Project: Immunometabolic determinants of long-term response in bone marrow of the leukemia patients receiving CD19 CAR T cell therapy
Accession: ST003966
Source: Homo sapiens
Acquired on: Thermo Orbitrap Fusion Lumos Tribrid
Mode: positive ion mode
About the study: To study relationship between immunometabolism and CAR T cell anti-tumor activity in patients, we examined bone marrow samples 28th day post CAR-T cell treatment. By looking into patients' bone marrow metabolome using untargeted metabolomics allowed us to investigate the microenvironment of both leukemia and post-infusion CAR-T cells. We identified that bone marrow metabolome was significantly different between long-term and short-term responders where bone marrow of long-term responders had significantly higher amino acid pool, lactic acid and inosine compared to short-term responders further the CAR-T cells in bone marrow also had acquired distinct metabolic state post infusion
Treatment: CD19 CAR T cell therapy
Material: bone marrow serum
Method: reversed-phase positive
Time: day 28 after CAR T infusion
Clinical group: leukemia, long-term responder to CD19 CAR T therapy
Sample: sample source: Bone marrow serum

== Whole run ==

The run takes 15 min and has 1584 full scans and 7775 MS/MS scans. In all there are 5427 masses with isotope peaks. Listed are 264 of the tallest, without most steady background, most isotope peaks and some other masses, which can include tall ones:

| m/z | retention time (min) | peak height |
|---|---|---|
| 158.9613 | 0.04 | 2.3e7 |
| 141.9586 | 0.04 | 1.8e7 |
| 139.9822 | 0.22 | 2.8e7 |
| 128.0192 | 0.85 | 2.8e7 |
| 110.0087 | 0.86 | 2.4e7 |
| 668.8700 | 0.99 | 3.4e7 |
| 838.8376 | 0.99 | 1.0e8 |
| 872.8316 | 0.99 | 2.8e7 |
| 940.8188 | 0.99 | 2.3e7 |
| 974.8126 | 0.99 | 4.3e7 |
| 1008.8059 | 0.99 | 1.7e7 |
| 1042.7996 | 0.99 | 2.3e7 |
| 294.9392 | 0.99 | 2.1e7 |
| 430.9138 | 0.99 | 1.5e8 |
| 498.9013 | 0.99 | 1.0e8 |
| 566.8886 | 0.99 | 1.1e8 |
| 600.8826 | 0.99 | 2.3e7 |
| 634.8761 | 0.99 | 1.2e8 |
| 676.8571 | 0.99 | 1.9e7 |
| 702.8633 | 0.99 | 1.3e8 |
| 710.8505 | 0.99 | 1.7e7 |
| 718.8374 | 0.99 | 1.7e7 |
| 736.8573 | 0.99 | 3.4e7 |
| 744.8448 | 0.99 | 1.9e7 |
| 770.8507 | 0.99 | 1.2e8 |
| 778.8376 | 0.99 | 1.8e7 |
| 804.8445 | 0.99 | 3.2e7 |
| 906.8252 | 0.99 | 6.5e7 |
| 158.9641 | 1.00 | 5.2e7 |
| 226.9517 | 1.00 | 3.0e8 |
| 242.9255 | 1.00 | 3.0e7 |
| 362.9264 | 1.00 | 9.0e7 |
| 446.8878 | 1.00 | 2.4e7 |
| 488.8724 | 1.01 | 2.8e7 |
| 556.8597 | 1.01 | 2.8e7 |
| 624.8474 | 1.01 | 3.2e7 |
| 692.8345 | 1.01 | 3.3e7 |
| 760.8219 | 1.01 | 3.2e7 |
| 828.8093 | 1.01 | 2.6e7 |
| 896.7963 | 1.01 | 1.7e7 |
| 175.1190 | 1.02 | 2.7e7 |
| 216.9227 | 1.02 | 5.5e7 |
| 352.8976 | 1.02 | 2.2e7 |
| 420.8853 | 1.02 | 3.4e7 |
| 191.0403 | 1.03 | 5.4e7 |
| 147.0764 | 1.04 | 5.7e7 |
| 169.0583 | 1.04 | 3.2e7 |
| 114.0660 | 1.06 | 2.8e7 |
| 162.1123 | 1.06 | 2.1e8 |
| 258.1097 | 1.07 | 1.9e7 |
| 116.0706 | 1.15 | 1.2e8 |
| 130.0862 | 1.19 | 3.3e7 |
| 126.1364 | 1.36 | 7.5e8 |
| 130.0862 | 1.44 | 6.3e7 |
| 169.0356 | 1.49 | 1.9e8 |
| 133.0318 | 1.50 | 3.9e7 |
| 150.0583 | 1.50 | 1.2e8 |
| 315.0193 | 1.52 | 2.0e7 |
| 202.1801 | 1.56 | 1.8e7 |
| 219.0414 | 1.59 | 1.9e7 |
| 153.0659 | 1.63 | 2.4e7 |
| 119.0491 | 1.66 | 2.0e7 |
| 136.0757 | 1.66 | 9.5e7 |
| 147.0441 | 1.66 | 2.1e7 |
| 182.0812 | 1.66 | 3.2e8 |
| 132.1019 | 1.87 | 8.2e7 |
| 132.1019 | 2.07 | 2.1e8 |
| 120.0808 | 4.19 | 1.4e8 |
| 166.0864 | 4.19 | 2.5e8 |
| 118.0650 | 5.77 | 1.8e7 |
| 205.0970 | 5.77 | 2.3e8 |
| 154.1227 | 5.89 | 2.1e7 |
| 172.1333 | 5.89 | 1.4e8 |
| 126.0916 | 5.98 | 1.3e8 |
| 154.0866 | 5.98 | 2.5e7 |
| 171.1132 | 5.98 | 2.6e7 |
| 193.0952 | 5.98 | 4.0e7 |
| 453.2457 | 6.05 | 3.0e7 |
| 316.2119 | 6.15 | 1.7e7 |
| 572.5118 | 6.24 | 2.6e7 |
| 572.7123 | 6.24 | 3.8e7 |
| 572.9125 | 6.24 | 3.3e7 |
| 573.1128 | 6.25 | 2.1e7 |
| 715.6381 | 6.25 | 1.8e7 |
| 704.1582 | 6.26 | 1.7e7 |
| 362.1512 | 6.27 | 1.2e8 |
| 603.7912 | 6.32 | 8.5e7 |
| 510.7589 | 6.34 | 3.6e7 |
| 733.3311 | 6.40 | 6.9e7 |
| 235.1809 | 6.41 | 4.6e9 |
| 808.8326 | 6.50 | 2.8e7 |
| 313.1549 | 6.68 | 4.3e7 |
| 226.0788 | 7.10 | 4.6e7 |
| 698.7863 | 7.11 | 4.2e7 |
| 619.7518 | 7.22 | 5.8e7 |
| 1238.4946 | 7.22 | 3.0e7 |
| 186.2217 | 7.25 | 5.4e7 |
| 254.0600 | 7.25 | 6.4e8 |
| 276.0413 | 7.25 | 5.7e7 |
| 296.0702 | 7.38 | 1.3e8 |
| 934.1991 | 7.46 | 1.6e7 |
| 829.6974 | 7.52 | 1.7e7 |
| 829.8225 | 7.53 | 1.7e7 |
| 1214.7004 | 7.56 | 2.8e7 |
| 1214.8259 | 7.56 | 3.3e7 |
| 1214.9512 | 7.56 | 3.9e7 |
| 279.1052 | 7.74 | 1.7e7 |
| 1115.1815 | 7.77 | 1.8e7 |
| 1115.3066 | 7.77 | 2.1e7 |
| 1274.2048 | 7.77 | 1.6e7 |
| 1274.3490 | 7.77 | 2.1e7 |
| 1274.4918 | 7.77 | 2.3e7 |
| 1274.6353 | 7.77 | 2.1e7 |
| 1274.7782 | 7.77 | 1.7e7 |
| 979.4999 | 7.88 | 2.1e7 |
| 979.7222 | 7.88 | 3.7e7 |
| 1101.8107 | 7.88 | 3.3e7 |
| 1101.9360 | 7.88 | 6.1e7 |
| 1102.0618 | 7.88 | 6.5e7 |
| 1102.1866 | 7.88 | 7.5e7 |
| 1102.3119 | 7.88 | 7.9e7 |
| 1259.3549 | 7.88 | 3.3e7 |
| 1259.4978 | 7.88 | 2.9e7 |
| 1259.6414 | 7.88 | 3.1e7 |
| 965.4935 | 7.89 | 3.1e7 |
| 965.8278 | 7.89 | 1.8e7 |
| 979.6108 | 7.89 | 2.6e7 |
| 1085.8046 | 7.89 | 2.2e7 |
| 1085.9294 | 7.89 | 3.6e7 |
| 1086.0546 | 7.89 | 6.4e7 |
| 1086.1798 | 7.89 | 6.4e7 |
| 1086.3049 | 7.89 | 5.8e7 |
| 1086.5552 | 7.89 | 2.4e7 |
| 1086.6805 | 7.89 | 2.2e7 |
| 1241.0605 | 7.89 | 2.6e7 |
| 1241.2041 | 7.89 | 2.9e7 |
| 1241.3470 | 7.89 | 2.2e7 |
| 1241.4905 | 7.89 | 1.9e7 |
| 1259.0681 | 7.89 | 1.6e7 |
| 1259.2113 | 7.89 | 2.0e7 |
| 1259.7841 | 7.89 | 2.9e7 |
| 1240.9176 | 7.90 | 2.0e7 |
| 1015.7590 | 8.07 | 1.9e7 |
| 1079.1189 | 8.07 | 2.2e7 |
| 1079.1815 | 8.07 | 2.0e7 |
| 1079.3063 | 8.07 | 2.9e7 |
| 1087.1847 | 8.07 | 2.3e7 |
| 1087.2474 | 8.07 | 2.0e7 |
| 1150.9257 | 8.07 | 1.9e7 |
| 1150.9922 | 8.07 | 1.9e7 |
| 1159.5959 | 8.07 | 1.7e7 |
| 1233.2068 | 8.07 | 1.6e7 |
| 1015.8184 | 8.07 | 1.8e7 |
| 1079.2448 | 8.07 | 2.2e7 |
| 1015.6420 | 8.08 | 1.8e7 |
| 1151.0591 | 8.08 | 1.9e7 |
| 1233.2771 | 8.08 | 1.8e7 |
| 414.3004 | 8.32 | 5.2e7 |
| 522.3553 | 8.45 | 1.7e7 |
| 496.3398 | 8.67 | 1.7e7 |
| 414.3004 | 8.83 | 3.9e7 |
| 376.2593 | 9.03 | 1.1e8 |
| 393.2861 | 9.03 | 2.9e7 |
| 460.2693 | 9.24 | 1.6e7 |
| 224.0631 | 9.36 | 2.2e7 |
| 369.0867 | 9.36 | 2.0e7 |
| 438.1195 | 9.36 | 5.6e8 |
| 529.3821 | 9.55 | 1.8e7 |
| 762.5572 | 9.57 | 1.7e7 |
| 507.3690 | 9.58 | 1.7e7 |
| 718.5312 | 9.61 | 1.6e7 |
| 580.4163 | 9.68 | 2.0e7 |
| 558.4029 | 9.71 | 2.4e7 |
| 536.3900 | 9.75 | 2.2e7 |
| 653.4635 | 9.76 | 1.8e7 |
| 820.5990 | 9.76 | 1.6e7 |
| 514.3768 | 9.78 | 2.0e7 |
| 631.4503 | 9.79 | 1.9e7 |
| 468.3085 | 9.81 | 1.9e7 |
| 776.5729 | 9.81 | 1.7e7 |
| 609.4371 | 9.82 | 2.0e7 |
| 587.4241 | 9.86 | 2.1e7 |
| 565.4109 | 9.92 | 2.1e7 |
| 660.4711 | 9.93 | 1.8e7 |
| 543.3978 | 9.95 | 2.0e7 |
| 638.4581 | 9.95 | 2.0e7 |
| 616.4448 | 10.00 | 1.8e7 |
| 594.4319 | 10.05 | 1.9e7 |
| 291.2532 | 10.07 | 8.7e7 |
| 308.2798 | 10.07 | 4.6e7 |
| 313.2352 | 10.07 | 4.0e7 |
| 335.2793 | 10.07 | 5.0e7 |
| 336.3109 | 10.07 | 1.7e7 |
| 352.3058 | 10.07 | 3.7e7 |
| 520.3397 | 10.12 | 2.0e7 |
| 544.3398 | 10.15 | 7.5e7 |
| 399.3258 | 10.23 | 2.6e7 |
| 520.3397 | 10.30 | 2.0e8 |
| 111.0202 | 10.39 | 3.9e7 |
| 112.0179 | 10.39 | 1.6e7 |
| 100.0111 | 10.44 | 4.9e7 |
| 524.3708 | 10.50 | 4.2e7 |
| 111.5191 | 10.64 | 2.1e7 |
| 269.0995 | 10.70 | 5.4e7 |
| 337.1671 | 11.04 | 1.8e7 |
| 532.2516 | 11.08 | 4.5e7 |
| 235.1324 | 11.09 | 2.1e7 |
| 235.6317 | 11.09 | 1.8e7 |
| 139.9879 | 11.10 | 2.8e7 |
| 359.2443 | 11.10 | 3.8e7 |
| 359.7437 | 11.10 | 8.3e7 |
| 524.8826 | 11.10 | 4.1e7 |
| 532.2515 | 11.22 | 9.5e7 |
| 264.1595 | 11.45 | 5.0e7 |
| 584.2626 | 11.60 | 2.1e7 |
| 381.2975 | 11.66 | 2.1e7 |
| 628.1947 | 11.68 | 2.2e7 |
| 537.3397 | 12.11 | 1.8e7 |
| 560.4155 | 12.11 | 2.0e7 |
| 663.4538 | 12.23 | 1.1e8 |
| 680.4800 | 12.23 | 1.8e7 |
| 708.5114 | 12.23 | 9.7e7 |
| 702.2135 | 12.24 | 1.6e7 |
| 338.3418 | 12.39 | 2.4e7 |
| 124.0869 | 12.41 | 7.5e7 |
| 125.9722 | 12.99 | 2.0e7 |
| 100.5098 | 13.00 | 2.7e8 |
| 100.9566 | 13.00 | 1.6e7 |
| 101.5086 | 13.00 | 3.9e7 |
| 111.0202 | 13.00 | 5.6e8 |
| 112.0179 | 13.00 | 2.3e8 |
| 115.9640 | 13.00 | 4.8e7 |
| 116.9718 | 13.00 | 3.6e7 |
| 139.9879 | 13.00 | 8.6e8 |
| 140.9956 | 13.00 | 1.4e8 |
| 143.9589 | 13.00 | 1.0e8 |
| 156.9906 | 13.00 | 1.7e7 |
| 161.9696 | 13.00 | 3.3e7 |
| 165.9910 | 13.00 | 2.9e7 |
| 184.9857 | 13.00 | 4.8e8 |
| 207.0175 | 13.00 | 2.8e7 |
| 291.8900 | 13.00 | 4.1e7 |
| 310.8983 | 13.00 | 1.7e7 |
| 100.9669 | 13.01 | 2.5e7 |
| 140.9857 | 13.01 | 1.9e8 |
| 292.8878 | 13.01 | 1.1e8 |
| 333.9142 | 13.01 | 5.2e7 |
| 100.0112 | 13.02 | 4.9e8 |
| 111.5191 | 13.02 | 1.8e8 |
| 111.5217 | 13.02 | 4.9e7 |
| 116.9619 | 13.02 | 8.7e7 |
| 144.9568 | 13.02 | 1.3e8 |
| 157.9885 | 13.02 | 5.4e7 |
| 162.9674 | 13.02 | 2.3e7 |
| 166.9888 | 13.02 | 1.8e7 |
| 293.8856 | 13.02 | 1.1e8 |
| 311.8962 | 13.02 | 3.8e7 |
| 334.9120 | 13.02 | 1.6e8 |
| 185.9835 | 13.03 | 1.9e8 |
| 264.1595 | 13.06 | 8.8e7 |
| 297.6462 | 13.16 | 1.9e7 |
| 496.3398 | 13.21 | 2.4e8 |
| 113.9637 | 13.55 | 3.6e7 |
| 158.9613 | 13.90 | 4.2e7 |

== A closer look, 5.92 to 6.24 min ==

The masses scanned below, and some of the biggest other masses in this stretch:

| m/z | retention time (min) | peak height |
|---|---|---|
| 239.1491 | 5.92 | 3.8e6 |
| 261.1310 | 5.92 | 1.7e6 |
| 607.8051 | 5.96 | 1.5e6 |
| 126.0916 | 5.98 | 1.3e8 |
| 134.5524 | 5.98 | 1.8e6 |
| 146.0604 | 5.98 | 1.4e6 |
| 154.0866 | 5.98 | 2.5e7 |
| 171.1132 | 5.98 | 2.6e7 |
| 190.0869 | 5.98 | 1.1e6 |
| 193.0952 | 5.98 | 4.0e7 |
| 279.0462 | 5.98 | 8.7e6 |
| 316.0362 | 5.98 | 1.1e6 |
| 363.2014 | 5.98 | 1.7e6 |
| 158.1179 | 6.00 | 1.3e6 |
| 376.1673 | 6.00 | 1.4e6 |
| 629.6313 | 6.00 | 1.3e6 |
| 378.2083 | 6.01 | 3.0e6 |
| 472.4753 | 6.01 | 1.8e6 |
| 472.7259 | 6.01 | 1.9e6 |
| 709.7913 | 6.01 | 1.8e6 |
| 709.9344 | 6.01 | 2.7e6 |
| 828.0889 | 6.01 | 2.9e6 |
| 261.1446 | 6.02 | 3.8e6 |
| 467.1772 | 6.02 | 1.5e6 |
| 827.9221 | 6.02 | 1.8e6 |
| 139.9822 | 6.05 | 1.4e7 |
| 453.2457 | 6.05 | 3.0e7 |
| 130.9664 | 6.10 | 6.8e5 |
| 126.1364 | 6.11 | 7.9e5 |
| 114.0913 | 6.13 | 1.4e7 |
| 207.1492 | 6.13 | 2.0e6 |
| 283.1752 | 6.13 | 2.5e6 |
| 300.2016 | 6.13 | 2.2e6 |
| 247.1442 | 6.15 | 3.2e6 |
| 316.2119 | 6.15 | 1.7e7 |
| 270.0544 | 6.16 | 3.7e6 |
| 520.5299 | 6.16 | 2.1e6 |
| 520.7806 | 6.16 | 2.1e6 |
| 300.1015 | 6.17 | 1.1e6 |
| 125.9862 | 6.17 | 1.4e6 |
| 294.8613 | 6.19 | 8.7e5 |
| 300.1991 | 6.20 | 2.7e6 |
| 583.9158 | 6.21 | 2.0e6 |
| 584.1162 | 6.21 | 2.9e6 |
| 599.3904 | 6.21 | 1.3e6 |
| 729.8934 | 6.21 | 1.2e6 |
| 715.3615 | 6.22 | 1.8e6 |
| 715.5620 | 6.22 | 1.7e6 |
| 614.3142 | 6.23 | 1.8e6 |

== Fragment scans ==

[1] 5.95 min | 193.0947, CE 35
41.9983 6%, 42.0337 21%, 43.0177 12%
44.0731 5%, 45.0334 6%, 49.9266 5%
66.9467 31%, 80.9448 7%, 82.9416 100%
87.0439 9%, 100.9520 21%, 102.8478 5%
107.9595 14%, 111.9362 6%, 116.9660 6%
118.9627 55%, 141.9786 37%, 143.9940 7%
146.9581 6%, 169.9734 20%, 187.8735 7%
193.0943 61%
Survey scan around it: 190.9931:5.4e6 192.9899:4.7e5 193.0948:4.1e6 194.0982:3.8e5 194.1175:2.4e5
Composition C8H14N2NaO2+; not identified further. This ion alone may not settle the call. Much of the strong signal is not assigned to this ion.

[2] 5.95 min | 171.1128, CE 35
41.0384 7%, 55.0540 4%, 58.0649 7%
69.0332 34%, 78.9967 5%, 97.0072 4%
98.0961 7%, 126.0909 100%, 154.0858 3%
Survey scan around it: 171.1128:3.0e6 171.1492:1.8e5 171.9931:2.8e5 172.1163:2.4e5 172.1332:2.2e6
Elutes with scan 1, and the two masses fit one molecule, C8H14N2O2, as [M+Na]+ there and [M+H]+ here. Putatively Levetiracetam (C8H14N2O2, [M+H]+): CCC(C(N)=O)N1CCCC1=O. Belongs to Carboxylic acids and derivatives.
Peak formulas, by exact mass:
- 154.0858 = C8H12NO2+ (NH3 lost)
- 126.0909 = C7H12NO+ (CH3NO lost)
- 98.0961 = C6H12N+ (C2H3NO2 lost)
- 69.0332 = C4H5O+
- 58.0649 = C3H8N+
- 55.0540 = C4H7+
- 41.0384 = C3H5+

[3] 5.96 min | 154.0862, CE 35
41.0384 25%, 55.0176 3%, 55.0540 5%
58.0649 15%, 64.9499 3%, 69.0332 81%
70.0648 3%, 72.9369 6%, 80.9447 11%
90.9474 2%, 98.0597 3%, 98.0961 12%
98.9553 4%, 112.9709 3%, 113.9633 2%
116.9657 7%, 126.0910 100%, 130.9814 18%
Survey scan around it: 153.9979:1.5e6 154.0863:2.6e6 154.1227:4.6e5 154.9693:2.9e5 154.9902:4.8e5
Elutes with scan 2, and together they fit one molecule, C8H14N2O2, as [M+H]+ there and [M+H-NH3]+ here. That would make the ion C8H12NO2+.
Peak formulas, by exact mass:
- 126.0910 = C7H12NO+ (CO lost)
- 98.0961 = C6H12N+ (C2O2 lost)
- 69.0332 = C4H5O+ (C4H7NO lost)
- 58.0649 = C3H8N+ (C5H4O2 lost)
- 55.0540 = C4H7+ (C4H5NO2 lost)
- 41.0384 = C3H5+

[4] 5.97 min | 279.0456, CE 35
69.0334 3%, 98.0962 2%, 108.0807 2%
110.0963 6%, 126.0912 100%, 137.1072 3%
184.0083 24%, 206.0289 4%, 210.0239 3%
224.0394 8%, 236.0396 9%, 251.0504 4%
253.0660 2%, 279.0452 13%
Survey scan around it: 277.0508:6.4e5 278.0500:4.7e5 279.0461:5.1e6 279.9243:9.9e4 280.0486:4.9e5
No annotation.

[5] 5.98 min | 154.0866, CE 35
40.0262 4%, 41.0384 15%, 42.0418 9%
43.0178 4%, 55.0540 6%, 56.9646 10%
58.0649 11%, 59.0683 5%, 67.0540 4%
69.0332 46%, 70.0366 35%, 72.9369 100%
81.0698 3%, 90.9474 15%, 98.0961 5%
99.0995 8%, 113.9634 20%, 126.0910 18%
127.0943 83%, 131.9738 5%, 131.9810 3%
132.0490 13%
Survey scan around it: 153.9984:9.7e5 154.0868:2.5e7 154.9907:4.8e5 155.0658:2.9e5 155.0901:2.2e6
Elutes with scan 2, and together they fit one molecule, C8H14N2O2, as [M+H]+ there and [M+H-NH3]+ here. The ion is then C8H12NO2+.

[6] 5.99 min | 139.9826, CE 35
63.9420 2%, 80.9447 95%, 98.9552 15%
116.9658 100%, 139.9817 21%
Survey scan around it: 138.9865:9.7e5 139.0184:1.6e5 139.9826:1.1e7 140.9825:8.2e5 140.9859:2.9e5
Likely inorganic or metal-containing ion.

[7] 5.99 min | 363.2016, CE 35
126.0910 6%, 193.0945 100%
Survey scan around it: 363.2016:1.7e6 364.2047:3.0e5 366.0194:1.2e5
Elutes with scan 2, and together they fit one molecule, C8H14N2O2, as [M+H]+ there and [2M+Na]+ here. Tentatively Levetiracetam, CCC(C(N)=O)N1CCCC1=O (C8H14N2O2, [2M+Na]+). This ion alone may not settle the call.
Peak formulas, by exact mass:
- 193.0945 = C8H14N2NaO2+
- 126.0910 = C7H12NO+

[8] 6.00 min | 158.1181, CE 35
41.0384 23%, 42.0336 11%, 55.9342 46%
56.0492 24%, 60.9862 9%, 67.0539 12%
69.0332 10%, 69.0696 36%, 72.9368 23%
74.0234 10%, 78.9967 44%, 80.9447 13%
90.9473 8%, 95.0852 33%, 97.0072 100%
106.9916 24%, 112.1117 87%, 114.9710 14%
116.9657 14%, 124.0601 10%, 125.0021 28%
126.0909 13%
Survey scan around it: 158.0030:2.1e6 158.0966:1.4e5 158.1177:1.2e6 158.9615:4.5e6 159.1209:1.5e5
Composition C8H16NO2+; not identified further. Much of the strong signal is not assigned to this ion. The spectrum may be mixed.

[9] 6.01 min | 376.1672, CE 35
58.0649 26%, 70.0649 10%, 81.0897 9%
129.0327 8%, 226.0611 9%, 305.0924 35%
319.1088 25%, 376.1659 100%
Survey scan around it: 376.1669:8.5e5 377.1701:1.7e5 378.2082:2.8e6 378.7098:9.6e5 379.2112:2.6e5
Candidate ion formulas, none certain: C20H27NO4P+, score 0.66. The first would be C20H26NO4P as [M+H]+. Assuming C20H27NO4P+: peaks explained: 319.1088 C17H20O4P+, 305.0924 C16H18O4P+, 226.0611 C10H13NO3P+, 129.0327 C9H5O+, 70.0649 C4H8N+, 58.0649 C3H8N+.

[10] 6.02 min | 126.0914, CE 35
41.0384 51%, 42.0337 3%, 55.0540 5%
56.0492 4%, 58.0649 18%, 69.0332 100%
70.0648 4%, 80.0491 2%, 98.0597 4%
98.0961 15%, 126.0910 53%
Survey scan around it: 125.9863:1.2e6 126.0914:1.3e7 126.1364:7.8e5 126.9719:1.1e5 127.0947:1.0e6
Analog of N-Vinyl-2-pyrrolidone (C=CN1CCCC1=O); mass difference +14.0157, +CH2. So [M+H]+ of C7H11NO. Most simply one more CH2 (methylated form or homolog), position undetermined.
Peak formulas, by exact mass:
- 126.0910 = C7H12NO+ (precursor)
- 98.0961 = C6H12N+ (CO lost)
- 70.0648 = C4H8N+ (C3H4O lost)
- 69.0332 = C4H5O+ (C3H7N lost)
- 58.0649 = C3H8N+ (C4H4O lost)
- 56.0492 = C3H6N+ (C4H6O lost)
- 55.0540 = C4H7+ (C3H5NO lost)
- 42.0337 = C2H4N+ (C5H8O lost)
- 41.0384 = C3H5+ (C4H7NO lost)

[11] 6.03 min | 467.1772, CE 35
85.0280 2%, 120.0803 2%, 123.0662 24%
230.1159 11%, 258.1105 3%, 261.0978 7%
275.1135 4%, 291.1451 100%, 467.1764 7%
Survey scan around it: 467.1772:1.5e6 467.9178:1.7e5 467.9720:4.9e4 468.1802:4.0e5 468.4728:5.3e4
Likely formula C20H26N4O9 ([M+H]+, ion C20H27N4O9+). Class: Organooxygen compounds.
Peak formulas, by exact mass:
- 467.1764 = C20H27N4O9+ (precursor)
- 291.1451 = C14H19N4O3+
- 275.1135 = C13H15N4O3+
- 261.0978 = C12H13N4O3+
- 123.0662 = C5H7N4+

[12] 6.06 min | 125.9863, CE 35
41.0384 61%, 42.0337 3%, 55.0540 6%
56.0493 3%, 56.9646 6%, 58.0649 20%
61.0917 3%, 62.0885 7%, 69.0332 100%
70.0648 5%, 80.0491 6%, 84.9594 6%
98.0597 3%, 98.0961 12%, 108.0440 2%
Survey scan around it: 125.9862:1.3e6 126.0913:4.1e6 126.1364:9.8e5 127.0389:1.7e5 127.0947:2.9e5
Unassigned. The spectrum may be mixed.

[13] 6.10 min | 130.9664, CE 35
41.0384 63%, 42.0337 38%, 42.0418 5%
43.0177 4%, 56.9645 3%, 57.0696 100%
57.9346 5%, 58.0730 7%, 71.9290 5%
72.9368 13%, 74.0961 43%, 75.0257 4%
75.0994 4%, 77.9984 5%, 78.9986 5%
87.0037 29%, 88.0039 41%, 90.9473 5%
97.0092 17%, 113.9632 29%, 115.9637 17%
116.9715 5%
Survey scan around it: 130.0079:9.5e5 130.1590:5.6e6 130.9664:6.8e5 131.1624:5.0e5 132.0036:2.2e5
Unknown. The spectrum may be mixed.

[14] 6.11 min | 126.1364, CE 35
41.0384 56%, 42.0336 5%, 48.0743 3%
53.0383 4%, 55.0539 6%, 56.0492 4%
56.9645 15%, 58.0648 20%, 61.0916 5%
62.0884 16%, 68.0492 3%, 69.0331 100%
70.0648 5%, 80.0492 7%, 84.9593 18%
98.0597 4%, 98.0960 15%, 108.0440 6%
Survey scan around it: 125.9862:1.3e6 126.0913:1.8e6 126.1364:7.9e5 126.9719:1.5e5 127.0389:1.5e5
No annotation. The spectrum may be mixed.

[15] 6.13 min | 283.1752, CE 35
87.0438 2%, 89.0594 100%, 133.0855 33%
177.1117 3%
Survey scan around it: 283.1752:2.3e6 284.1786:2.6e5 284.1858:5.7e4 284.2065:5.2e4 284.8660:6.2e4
Tentatively Hexaethylene glycol, OCCOCCOCCOCCOCCOCCO (C12H26O7, [M+H]+). Class: Organooxygen compounds.
Ranked candidates for C12H26O7 [M+H]+:
- Hexaethylene glycol, OCCOCCOCCOCCOCCOCCO 0.61
- none of these 0.39
Peak formulas, by exact mass:
- 133.0855 = C6H13O3+
- 89.0594 = C4H9O2+

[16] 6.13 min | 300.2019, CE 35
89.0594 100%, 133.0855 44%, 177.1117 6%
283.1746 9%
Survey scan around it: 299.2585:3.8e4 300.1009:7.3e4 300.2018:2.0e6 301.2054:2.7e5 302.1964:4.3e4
Appears at about the same time as scan 15, and the two masses fit one molecule, C12H26O7, as [M+H]+ there and [M+NH4]+ here. Tentatively Hexaethylene glycol, OCCOCCOCCOCCOCCOCCO (C12H26O7, [M+NH4]+). Class: Organooxygen compounds.
Ranked candidates for C12H26O7 [M+NH4]+:
- Hexaethylene glycol, OCCOCCOCCOCCOCCOCCO 0.52
- none of these 0.48
Peak formulas, by exact mass:
- 283.1746 = C12H27O7+ (NH3 lost)
- 133.0855 = C6H13O3+
- 89.0594 = C4H9O2+

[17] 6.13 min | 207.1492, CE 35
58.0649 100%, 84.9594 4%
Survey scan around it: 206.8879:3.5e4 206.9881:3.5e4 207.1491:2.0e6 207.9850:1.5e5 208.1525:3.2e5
Likely formula C12H18N2O ([M+H]+, ion C12H19N2O+).
Ranked candidates for C12H18N2O [M+H]+:
- Norlidocaine, CCNCC(=O)Nc1c(C)cccc1C 0.26
- 2-amino-2',6'-butyroxylidide, CCC(N)C(=O)Nc1c(C)cccc1C 0.03
- none of these 0.71
Peak formulas, by exact mass:
- 58.0649 = C3H8N+

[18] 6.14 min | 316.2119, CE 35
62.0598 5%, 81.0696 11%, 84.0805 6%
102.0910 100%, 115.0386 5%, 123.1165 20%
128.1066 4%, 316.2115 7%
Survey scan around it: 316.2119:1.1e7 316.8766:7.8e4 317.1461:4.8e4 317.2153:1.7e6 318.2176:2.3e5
Likely formula C16H29NO5 ([M+H]+, ion C16H30NO5+). Class: Fatty Acyls.
Ranked candidates for C16H29NO5 [M+H]+:
- COC(=O)CCC(=O)OCCN1C(C)(C)CC(O)CC1(C)C 0.06
- CC1(C)CC(OC(=O)CCCC(=O)O)CC(C)(C)N1CCO (in silico) 0.03
- COC(=O)CCC(=O)OC1CC(C)(C)N(CCO)C(C)(C)C1 (in silico) 0.03
- none of these 0.88
Peak formulas, by exact mass:
- 316.2115 = C16H30NO5+ (precursor)
- 123.1165 = C9H15+
- 115.0386 = C5H7O3+
- 102.0910 = C5H12NO+
- 84.0805 = C5H10N+
- 81.0696 = C6H9+
- 62.0598 = C2H8NO+

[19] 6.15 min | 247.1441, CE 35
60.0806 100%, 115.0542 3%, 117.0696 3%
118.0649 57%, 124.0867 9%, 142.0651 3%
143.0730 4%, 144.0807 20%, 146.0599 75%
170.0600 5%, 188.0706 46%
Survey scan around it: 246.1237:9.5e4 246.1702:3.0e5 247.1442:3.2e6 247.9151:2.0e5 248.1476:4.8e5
Level 2: Hypaphorine | C14H18N2O2 | [M+H]+ | C[N+](C)(C)C(Cc1c[nH]c2ccccc12)C(=O)[O-]. Belongs to Carboxylic acids and derivatives.
Peak formulas, by exact mass:
- 188.0706 = C11H10NO2+ (C3H9N lost)
- 170.0600 = C11H8NO+
- 146.0599 = C9H8NO+
- 144.0807 = C10H10N+
- 142.0651 = C10H8N+
- 118.0649 = C8H8N+
- 117.0696 = C9H9+
- 115.0542 = C9H7+
- 60.0806 = C3H10N+ protonated trimethylamine

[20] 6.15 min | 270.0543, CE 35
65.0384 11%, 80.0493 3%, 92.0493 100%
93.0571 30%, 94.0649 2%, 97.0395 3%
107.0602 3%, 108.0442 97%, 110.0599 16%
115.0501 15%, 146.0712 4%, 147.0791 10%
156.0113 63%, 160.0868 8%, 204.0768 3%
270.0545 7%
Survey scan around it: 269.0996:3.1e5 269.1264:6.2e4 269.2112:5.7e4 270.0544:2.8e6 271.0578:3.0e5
Likely formula C10H11N3O4S ([M+H]+, ion C10H12N3O4S+). Class: Benzene and substituted derivatives.
Ranked candidates for C10H11N3O4S [M+H]+:
- 5-Hydroxysulfamethoxazole, Nc1ccc(S(=O)(=O)Nc2cc(CO)on2)cc1 0.54
- none of these 0.46
Peak formulas, by exact mass:
- 270.0545 = C10H12N3O4S+ (precursor)
- 160.0868 = C9H10N3+
- 156.0113 = C6H6NO2S+
- 115.0501 = C4H7N2O2+
- 110.0599 = C6H8NO+
- 108.0442 = C6H6NO+
- 93.0571 = C6H7N+•
- 92.0493 = C6H6N+
- 65.0384 = C5H5+

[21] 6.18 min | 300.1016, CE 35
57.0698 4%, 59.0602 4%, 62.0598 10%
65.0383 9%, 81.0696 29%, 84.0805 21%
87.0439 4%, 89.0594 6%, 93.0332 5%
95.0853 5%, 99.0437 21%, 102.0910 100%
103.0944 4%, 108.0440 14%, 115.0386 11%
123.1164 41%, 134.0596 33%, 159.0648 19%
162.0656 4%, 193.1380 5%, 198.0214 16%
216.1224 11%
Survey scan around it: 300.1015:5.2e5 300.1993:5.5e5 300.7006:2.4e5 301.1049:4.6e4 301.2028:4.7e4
Likely formula C12H17N3O4S ([M+H]+, ion C12H18N3O4S+). Class: Benzene and substituted derivatives. This scan alone may not settle the call. The spectrum may be mixed.
Peak formulas, by exact mass:
- 198.0214 = C8H8NO3S+
- 159.0648 = C7H11O4+
- 134.0596 = C8H8NO+
- 123.1164 = C9H15+
- 115.0386 = C5H7O3+
- 108.0440 = C6H6NO+
- 102.0910 = C5H12NO+
- 99.0437 = C5H7O2+
- 95.0853 = C7H11+
- 93.0332 = C6H5O+
- 89.0594 = C4H9O2+
- 84.0805 = C5H10N+
- 81.0696 = C6H9+
- 65.0383 = C5H5+
- 62.0598 = C2H8NO+

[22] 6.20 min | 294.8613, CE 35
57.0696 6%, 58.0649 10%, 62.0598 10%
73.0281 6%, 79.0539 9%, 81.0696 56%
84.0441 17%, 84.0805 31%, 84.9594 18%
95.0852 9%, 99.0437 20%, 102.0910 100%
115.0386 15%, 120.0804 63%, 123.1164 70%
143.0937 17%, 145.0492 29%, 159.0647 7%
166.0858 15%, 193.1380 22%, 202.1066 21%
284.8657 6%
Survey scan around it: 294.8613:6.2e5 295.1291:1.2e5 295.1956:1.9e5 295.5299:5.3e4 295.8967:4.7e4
By mass alone: 84.0805 C5H10N+, 84.0441 C4H6NO+, 81.0696 C6H9+, 79.0539 C6H7+, 73.0281 C3H5O2+, 62.0598 C2H8NO+, 58.0649 C3H8N+, 57.0696 C4H9+. Commonly read as 84.0805 (lysine or pipecolate immonium), 84.0441 (glutamate or glutamine fragment), though other structures fit.

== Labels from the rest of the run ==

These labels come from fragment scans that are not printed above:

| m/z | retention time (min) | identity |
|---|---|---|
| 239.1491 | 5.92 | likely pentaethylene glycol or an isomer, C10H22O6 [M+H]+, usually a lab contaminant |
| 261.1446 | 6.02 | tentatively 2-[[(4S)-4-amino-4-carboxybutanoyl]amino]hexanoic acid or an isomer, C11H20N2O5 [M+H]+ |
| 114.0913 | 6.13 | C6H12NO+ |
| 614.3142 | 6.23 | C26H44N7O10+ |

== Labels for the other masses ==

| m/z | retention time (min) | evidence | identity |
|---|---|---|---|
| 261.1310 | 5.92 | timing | probably [M+Na]+ of the molecule that gives 239.1491 (likely pentaethylene glycol or an isomer), usually a lab contaminant |
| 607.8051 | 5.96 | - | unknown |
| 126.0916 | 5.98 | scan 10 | probably C7H11NO [M+H]+ |
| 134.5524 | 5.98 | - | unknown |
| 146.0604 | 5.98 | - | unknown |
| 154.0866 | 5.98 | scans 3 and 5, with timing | probably [M+H-NH3]+ of the molecule that gives 171.1132 (putatively Levetiracetam) |
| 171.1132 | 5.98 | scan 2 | putatively Levetiracetam, C8H14N2O2 [M+H]+ |
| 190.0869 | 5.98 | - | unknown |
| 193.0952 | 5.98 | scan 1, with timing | probably [M+Na]+ of the molecule that gives 171.1132 (putatively Levetiracetam) |
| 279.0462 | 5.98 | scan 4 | unknown |
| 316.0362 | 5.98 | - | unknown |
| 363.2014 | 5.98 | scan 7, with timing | probably [2M+Na]+ of the molecule that gives 171.1132 (putatively Levetiracetam) |
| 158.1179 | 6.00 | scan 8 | probably C8H16NO2+ (the spectrum may be mixed) |
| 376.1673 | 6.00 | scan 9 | unknown |
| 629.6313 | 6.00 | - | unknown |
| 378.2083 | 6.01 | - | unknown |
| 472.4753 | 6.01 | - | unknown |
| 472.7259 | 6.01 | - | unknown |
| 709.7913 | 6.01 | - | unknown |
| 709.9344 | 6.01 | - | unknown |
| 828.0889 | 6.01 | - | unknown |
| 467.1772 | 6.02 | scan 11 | probably C20H26N4O9 [M+H]+ |
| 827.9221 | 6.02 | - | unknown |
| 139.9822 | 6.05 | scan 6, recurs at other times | probably an inorganic or metal-containing ion (perhaps background, or a peak's tail) |
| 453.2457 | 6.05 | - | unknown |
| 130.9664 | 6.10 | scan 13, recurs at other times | unknown (perhaps background, or a peak's tail) |
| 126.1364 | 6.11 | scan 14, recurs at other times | unknown (perhaps background, or a peak's tail) |
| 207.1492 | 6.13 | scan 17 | probably C12H18N2O [M+H]+ |
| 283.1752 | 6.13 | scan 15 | tentatively Hexaethylene glycol, C12H26O7 [M+H]+, usually a lab contaminant |
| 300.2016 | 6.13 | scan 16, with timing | probably [M+NH4]+ of the molecule that gives 283.1752 (tentatively Hexaethylene glycol), usually a lab contaminant |
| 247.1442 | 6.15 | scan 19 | putatively Hypaphorine, C14H18N2O2 [M+H]+ |
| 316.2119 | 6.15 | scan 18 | probably C16H29NO5 [M+H]+ |
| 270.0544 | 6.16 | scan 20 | probably C10H11N3O4S [M+H]+ |
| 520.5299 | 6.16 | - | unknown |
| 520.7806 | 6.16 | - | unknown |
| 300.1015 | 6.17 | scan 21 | probably C12H17N3O4S [M+H]+ (the spectrum may be mixed) |
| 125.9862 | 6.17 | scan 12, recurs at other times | unknown (perhaps background, or a peak's tail) |
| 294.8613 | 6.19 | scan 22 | unknown |
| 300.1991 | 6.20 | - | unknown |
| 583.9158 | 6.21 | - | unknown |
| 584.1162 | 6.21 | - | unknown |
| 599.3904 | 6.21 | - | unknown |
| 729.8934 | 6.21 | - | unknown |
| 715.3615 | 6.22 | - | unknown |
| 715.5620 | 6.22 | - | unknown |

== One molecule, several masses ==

- At 5.92 min, 2 masses probably come from one molecule, likely pentaethylene glycol or an isomer (C10H22O6), usually a lab contaminant: 239.1491 [M+H]+ and 261.1310 [M+Na]+.
- At 5.98 min, 4 masses probably come from one molecule, putatively Levetiracetam (C8H14N2O2): 171.1132 [M+H]+, 193.0952 [M+Na]+, 363.2014 [2M+Na]+ and 154.0866 [M+H-NH3]+.
- At 6.13 min, 2 masses probably come from one molecule, tentatively Hexaethylene glycol (C12H26O7), usually a lab contaminant: 283.1752 [M+H]+ and 300.2016 [M+NH4]+.